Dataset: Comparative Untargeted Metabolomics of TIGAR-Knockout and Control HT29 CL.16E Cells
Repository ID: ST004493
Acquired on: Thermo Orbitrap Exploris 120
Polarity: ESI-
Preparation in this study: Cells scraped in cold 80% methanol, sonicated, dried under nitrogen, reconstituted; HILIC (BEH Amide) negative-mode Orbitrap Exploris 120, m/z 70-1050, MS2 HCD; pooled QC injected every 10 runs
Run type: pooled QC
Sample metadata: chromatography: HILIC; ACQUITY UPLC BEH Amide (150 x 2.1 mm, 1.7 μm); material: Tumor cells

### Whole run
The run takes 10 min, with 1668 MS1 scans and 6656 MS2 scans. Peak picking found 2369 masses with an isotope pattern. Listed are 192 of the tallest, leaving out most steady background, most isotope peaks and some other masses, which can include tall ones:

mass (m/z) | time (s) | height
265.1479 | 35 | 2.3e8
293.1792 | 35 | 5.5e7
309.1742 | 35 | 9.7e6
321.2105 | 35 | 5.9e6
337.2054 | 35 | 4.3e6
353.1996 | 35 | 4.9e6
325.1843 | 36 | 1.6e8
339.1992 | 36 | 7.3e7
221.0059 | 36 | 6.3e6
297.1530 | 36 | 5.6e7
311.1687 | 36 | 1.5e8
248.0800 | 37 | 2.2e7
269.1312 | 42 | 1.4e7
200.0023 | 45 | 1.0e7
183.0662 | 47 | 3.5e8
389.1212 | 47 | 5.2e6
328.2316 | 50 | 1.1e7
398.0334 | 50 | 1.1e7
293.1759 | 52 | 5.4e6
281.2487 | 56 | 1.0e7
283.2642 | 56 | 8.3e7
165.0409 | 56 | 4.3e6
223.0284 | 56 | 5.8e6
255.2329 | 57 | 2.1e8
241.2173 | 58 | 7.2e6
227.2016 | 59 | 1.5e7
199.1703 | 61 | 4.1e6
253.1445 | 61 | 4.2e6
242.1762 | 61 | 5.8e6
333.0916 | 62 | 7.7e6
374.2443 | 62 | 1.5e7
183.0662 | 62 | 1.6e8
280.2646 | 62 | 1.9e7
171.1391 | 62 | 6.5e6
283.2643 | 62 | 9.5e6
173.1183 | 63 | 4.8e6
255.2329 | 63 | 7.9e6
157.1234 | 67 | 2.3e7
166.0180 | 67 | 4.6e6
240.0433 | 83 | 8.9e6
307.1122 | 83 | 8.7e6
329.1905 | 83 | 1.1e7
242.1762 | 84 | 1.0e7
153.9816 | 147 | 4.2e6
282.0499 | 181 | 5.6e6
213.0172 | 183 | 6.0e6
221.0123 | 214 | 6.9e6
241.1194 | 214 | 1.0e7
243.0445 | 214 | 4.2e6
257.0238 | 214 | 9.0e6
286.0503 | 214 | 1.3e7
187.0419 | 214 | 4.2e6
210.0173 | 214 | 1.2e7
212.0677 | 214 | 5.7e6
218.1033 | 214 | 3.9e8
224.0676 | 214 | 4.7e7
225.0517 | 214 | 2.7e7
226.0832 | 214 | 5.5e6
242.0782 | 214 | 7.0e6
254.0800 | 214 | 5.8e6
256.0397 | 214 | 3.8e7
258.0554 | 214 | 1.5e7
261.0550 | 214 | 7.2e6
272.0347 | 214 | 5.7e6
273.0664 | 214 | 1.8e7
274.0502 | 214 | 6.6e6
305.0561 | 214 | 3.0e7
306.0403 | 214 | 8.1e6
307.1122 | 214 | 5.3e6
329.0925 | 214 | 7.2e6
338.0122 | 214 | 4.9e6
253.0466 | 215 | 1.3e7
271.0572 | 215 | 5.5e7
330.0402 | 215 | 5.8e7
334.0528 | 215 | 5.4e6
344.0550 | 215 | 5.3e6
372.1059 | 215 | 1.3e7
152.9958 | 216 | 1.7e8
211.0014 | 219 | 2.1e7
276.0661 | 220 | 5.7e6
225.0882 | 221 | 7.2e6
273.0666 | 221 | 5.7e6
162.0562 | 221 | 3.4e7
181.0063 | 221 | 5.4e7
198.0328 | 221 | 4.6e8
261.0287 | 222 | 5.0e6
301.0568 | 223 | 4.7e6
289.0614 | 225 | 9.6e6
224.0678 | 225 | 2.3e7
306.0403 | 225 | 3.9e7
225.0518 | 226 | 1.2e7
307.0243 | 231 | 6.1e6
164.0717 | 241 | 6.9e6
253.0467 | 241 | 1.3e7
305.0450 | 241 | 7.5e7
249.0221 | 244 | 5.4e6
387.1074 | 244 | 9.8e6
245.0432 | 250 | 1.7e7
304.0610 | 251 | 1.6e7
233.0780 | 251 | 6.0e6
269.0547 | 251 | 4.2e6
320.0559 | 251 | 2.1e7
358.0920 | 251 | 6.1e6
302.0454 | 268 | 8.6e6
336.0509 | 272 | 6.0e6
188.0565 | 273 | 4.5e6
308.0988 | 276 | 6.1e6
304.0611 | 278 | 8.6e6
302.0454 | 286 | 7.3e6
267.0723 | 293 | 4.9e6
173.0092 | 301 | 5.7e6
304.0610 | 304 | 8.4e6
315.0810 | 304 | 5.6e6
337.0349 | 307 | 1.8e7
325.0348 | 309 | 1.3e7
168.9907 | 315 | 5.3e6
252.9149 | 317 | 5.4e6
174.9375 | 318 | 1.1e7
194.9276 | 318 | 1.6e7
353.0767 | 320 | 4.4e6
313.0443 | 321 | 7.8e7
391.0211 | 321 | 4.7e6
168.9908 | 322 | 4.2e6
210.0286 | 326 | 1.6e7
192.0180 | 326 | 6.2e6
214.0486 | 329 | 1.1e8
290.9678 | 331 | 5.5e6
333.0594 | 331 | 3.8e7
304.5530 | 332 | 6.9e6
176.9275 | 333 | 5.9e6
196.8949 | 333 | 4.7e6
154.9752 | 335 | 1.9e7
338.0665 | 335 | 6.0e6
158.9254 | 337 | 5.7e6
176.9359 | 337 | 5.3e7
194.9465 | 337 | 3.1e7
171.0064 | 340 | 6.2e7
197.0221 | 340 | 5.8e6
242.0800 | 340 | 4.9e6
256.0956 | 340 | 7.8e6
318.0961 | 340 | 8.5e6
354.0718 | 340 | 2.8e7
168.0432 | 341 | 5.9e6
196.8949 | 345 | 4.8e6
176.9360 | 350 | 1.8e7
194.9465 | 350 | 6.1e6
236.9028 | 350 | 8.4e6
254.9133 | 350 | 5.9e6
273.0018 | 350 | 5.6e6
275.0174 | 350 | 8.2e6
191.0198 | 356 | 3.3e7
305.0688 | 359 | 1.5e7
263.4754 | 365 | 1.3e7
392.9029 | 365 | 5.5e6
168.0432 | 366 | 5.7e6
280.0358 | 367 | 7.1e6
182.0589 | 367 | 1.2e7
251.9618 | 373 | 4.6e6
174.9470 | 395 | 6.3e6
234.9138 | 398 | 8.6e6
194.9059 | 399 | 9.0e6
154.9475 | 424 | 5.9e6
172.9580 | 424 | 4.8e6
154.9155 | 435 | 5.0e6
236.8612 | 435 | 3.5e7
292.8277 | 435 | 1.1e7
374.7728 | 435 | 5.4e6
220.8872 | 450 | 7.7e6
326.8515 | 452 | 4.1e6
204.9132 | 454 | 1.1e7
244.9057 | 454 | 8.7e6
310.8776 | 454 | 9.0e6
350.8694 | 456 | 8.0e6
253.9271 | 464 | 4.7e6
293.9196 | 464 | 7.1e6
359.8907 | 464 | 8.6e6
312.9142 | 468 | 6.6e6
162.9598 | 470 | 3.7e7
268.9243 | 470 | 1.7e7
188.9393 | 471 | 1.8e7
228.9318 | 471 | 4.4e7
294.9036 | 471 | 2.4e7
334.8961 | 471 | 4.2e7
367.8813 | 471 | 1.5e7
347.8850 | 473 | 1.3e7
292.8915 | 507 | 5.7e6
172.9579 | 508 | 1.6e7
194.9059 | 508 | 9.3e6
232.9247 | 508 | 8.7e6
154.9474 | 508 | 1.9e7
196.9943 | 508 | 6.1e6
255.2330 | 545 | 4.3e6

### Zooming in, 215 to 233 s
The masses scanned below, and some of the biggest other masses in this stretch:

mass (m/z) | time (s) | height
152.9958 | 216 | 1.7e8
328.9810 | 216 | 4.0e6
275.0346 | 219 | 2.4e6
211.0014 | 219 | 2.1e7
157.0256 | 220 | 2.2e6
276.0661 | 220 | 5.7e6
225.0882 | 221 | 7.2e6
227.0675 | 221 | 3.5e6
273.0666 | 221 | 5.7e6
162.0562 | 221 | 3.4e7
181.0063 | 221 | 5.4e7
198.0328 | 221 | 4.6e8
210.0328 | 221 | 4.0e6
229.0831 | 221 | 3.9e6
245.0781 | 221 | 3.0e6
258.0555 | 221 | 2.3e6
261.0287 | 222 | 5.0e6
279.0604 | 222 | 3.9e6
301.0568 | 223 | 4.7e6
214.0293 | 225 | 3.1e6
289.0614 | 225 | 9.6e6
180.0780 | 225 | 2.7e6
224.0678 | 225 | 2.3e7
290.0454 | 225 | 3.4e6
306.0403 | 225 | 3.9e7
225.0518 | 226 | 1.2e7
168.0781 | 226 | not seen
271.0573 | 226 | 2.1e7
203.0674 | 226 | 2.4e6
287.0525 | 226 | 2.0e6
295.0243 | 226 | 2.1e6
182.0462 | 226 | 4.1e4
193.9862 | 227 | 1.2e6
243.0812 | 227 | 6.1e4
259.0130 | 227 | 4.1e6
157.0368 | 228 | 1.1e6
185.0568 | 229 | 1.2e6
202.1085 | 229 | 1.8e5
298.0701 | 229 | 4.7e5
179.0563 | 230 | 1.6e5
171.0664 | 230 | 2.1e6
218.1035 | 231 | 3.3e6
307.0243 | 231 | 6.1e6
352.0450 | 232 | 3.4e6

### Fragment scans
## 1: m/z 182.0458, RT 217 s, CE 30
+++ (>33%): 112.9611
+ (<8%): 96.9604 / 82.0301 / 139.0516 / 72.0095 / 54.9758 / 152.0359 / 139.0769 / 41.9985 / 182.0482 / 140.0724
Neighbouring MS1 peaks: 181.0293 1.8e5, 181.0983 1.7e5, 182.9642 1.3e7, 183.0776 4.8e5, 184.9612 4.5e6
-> Best ion formula, uncertain: C8H8NO4-. This scan alone may not settle the call. Much of the strong signal is not assigned to this ion.

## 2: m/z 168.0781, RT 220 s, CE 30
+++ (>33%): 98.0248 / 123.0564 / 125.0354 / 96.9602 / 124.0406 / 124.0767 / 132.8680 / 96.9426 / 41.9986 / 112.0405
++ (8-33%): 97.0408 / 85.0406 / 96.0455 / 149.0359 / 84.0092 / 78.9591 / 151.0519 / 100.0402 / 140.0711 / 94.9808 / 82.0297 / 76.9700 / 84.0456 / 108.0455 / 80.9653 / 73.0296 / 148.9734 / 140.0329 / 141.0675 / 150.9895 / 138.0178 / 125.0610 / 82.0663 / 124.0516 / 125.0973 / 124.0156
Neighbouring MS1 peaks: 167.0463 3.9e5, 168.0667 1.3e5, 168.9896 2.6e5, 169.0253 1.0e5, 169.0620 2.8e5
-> Ion C7H10N3O2-, likely [M-H]- of C7H11N3O2; structure open. Estimated probability 0.90.
Peaks:
  41.9986 CNO- (loss of C6H10N2O)
  73.0296 C3H5O2- (loss of C4H5N3)
  82.0297 C4H4NO- (loss of C3H6N2O)
  82.0663 C5H8N- (loss of C2H2N2O2)
  84.0092 C3H2NO2- (loss of C4H8N2)
  84.0456 C4H6NO- (loss of C3H4N2O)
  85.0406 C3H5N2O- (loss of C4H5NO)
  96.0455 C5H6NO- (loss of C2H4N2O)
  97.0408 C4H5N2O- (loss of C3H5NO)
  98.0248 C4H4NO2- (loss of C3H6N2)
  100.0402 C4H6NO2- (loss of C3H4N2)
  108.0455 C6H6NO- (loss of CH4N2O)
  112.0405 C5H6NO2- (loss of C2H4N2)
  123.0564 C6H7N2O- (loss of CH3NO)
  124.0156 C4H2N3O2- (loss of C3H8)
  124.0406 C6H6NO2- (loss of CH4N2)
  124.0516 C5H6N3O- (loss of C2H4O)
  125.0354 C5H5N2O2- (loss of C2H5N)
  141.0675 C6H9N2O2- (loss of HCN)
  151.0519 C7H7N2O2- (loss of NH3)

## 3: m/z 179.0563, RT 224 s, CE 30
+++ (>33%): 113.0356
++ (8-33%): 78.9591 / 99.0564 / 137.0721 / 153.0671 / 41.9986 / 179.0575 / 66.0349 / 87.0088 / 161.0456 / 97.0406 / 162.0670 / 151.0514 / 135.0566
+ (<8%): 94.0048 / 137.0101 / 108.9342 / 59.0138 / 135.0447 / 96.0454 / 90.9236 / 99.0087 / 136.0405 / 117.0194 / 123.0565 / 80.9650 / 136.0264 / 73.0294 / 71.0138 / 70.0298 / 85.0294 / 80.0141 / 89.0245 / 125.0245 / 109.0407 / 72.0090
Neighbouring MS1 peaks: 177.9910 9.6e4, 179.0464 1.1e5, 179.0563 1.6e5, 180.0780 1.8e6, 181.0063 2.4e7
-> Ion formula C6H11O6-; adduct and structure open. This scan alone may not settle the call. Much of the strong signal is not assigned to this ion. The spectrum may be mixed.

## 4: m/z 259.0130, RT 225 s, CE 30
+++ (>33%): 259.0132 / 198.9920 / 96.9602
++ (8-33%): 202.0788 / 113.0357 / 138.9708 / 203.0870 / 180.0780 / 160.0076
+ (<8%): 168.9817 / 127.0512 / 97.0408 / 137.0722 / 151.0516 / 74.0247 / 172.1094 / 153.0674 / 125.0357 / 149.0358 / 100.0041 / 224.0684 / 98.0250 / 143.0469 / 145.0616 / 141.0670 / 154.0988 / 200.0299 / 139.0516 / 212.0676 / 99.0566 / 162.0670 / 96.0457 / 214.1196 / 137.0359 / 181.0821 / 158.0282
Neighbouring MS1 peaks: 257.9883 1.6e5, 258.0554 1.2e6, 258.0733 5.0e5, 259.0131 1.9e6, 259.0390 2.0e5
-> Ion formula C6H11O9S-; adduct and structure open. Estimated probability 1.00.
Peaks:
  96.9602 HO4S- (loss of C6H10O5)
  138.9708 C2H3O5S- (loss of C4H8O4)
  168.9817 C3H5O6S- (loss of C3H6O3)
  198.9920 C4H7O7S- (loss of C2H4O2)
  259.0132 C6H11O9S- (precursor)

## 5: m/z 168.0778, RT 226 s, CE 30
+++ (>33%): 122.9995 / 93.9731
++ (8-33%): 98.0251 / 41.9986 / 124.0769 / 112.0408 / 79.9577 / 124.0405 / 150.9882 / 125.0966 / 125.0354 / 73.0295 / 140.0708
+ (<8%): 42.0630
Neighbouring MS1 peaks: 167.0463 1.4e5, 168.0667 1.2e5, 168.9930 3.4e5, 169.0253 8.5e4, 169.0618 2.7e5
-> Best ion formula, uncertain: C7H10N3O2-. This scan alone may not settle the call. Much of the strong signal is not assigned to this ion.

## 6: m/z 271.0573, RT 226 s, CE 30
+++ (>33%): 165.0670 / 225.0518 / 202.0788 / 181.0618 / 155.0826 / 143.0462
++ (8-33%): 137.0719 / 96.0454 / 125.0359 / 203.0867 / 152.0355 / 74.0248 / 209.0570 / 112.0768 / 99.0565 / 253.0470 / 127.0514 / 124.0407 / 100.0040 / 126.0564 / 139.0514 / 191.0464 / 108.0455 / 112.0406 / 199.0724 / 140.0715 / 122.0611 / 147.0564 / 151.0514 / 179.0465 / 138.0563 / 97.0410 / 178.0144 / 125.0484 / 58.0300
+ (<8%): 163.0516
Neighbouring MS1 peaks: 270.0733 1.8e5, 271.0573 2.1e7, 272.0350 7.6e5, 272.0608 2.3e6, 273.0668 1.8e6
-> Ion formula C10H11N2O7-; adduct and structure open. Estimated probability 0.94. Likely class: Carboxylic acids and derivatives.
Peaks:
  58.0300 C2H4NO-
  74.0248 C2H4NO2- (loss of C8H7NO5)
  96.0454 C5H6NO- (loss of C5H5NO6)
  97.0410 C4H5N2O- (loss of C6H6O6)
  99.0565 C4H7N2O- (loss of C6H4O6)
  100.0040 C3H2NO3- (loss of C7H9NO4)
  108.0455 C6H6NO- (loss of C4H5NO6)
  112.0406 C5H6NO2- (loss of C5H5NO5)
  122.0611 C7H8NO- (loss of C3H3NO6)
  124.0407 C6H6NO2- (loss of C4H5NO5)
  125.0359 C5H5N2O2- (loss of C5H6O5)
  126.0564 C6H8NO2- (loss of C4H3NO5)
  127.0514 C5H7N2O2- (loss of C5H4O5)
  137.0719 C7H9N2O- (loss of C3H2O6)
  138.0563 C7H8NO2- (loss of C3H3NO5)
  139.0514 C6H7N2O2- (loss of C4H4O5)
  140.0715 C7H10NO2- (loss of C3HNO5)
  143.0462 C5H7N2O3- (loss of C5H4O4)
  147.0564 C8H7N2O- (loss of C2H4O6)
  151.0514 C7H7N2O2- (loss of C3H4O5)
  152.0355 C7H6NO3- (loss of C3H5NO4)
  155.0826 C7H11N2O2- (loss of C3O5)
  163.0516 C8H7N2O2- (loss of C2H4O5)
  165.0670 C8H9N2O2- (loss of C2H2O5)
  179.0465 C8H7N2O3- (loss of C2H4O4)
  181.0618 C8H9N2O3- (loss of C2H2O4)
  191.0464 C9H7N2O3- (loss of CH4O4)
  199.0724 C8H11N2O4- (loss of C2O3)
  209.0570 C9H9N2O4- (loss of CH2O3)
  225.0518 C9H9N2O5- (loss of CH2O2)
  253.0470 C10H9N2O6- (loss of H2O)

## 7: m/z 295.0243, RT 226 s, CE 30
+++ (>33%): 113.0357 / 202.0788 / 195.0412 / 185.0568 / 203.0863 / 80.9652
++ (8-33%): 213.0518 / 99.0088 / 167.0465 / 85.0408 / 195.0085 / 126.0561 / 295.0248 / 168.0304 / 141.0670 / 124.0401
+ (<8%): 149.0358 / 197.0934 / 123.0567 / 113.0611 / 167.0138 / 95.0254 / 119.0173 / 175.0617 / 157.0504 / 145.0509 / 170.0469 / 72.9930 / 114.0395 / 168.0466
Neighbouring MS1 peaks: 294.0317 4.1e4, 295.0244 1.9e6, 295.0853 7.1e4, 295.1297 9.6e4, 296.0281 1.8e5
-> Fragments with one fitting formula: 141.0670 C6H9N2O2-, 126.0561 C6H8NO2-, 124.0401 C6H6NO2-, 123.0567 C6H7N2O-, 113.0611 C6H9O2-, 113.0357 C4H5N2O2-, 99.0088 C4H3O3-, 85.0408 C3H5N2O-.

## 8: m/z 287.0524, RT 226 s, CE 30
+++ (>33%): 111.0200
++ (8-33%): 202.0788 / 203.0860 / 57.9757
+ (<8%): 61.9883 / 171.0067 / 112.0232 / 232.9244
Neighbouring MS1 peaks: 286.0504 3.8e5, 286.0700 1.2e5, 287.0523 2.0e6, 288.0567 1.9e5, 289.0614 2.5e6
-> Mass differences fit C6H8O6 to 111.0200. Fragments with one fitting formula: 111.0200 C4H3N2O2-.

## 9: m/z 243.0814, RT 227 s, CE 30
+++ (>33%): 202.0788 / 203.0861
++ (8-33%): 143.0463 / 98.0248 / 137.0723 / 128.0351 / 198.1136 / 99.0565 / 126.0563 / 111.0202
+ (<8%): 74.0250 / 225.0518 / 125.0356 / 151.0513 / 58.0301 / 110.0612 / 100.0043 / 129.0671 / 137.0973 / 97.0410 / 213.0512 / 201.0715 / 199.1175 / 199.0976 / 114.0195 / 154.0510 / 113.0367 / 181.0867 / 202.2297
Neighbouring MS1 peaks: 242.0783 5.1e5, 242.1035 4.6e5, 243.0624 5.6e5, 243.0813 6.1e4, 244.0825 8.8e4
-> Best ion formula, uncertain: C9H12N3O5-. The selected precursor is its M+1 isotope peak. The spectrum may be mixed.

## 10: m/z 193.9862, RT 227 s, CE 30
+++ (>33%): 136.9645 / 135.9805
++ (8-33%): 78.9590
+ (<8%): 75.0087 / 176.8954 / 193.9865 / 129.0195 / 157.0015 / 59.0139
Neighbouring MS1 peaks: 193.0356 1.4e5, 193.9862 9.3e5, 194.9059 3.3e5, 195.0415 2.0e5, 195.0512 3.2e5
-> Ion C5H5ClNO5-, likely [M+Cl]- of C5H5NO5; structure open. This ion alone may not settle the call. Estimated probability 0.71.
Peaks:
  75.0087 C2H3O3- (loss of C3H2ClNO2)
  78.9590 CClO2- (loss of C4H5NO3)
  135.9805 C3H3ClNO3- (loss of C2H2O2)
  136.9645 C3H2ClO4- (loss of C2H3NO)
  193.9865 C5H5ClNO5- (precursor)

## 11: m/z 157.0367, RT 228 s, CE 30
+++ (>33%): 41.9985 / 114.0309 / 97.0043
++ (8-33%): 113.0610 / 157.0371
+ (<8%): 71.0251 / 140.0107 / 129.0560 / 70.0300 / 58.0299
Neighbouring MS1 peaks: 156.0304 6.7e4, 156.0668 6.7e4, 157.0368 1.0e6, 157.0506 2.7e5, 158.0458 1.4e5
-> [M-H]- of Allantoin (C4H6N4O3); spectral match. NC(=O)NC1NC(=O)NC1=O.
Peaks:
  41.9985 CNO- cyanate
  71.0251 C2H3N2O- (loss of C2H2N2O2)
  97.0043 C3HN2O2- (loss of CH4N2O)
  114.0309 C3H4N3O2- (loss of HNCO)
  140.0107 C4H2N3O3- (loss of NH3)
  157.0371 C4H5N4O3- (precursor)

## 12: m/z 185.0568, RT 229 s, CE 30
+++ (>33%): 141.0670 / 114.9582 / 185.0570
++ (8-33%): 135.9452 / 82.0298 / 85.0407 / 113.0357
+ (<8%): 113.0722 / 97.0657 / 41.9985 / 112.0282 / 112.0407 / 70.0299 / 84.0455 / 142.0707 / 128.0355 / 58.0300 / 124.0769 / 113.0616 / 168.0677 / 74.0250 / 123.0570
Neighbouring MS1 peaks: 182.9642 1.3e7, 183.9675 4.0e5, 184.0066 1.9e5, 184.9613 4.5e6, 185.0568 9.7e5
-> Ion C7H9N2O4-, likely [M-H]- of C7H10N2O4; structure open. Estimated probability 0.95.
Peaks:
  41.9985 CNO- (loss of C6H9NO3)
  70.0299 C3H4NO- (loss of C4H5NO3)
  82.0298 C4H4NO- (loss of C3H5NO3)
  85.0407 C3H5N2O- (loss of C4H4O3)
  97.0657 C6H9O- (loss of CN2O3)
  112.0407 C5H6NO2- (loss of C2H3NO2)
  113.0357 C4H5N2O2- (loss of C3H4O2)
  113.0722 C5H9N2O- (loss of C2O3)
  141.0670 C6H9N2O2- (loss of CO2)
  185.0570 C7H9N2O4- (precursor)

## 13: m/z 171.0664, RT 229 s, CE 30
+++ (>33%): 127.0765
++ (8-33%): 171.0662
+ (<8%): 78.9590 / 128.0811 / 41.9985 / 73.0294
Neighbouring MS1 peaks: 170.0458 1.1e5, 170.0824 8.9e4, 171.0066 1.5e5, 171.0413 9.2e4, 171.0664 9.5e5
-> Ion C8H11O4-, likely [M-H]- of C8H12O4; structure open. Estimated probability 0.99.
Peaks:
  127.0765 C7H11O2- (loss of CO2)
  171.0662 C8H11O4- (precursor)

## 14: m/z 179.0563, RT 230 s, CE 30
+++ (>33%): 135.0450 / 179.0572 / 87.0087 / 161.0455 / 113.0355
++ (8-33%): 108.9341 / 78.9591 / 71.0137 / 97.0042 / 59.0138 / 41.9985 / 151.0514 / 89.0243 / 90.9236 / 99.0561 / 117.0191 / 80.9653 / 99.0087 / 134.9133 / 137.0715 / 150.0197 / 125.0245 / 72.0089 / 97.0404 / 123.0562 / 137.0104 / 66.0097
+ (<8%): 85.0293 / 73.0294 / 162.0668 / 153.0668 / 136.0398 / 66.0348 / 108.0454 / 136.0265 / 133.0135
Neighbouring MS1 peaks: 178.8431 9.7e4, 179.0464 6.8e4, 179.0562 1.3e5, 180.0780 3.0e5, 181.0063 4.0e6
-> Best ion formula, uncertain: C6H11O6-. The spectrum may be mixed.

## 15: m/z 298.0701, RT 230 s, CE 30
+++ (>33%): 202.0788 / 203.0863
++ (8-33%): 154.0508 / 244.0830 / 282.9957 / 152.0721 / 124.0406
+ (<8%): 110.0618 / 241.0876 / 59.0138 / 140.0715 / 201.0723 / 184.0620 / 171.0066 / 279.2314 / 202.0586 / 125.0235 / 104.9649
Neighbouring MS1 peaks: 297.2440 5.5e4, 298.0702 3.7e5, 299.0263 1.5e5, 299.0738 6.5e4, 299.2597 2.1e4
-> Fragments with one fitting formula: 154.0508 C7H8NO3-, 152.0721 C8H10NO2-, 124.0406 C6H6NO2-.

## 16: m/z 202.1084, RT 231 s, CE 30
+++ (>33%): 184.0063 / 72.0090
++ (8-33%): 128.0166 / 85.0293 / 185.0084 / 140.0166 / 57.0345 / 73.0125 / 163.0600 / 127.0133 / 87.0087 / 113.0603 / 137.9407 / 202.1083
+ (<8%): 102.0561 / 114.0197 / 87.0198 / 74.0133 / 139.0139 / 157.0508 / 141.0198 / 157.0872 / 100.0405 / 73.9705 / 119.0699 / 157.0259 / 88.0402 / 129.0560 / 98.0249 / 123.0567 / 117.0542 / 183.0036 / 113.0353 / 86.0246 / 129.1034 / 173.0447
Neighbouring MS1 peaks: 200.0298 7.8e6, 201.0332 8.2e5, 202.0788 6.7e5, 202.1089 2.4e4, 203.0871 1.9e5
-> Ion formula C9H16NO4-; adduct and structure open. Much of the strong signal is not assigned to this ion. The spectrum may be mixed.

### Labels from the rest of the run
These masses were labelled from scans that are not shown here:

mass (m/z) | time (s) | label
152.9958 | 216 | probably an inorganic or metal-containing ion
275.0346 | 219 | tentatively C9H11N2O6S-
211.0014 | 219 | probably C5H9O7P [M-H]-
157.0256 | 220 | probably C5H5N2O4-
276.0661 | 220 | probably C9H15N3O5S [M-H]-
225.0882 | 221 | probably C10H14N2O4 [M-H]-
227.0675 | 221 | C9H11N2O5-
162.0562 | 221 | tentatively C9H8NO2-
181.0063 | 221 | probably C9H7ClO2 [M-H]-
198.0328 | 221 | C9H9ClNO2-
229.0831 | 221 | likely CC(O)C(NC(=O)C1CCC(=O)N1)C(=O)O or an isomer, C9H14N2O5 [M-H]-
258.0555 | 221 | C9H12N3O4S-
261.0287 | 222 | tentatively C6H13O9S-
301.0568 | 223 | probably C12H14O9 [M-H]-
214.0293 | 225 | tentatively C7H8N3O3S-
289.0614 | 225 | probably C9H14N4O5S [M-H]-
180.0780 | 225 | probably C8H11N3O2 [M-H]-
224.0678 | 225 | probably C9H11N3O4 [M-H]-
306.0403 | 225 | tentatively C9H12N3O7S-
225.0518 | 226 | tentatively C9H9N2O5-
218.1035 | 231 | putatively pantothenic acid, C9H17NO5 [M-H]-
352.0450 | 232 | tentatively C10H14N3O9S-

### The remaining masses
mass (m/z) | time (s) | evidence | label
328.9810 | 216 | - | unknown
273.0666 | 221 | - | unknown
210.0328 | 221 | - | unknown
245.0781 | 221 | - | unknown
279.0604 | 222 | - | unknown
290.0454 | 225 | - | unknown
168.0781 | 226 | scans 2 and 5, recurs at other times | probably C7H11N3O2 [M-H]- (not in the survey scan, so doubtful) (perhaps background, or a peak's tail)
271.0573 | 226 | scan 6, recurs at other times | C10H11N2O7- (perhaps background, or a peak's tail)
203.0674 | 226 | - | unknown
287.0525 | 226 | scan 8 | unknown
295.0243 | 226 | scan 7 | unknown
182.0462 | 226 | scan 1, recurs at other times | tentatively C8H8NO4- (the spectrum may be mixed) (perhaps background, or a peak's tail)
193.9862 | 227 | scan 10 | probably C5H5NO5 [M+Cl]-
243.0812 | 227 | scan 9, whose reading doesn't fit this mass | unknown
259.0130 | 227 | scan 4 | C6H11O9S-
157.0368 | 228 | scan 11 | putatively Allantoin, C4H6N4O3 [M-H]-
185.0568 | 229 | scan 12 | probably C7H10N2O4 [M-H]-
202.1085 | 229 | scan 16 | probably C9H16NO4- (the spectrum may be mixed)
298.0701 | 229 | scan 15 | unknown
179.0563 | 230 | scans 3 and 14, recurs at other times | probably C6H11O6- (the spectrum may be mixed) (perhaps background, or a peak's tail)
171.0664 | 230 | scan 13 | probably C8H12O4 [M-H]-
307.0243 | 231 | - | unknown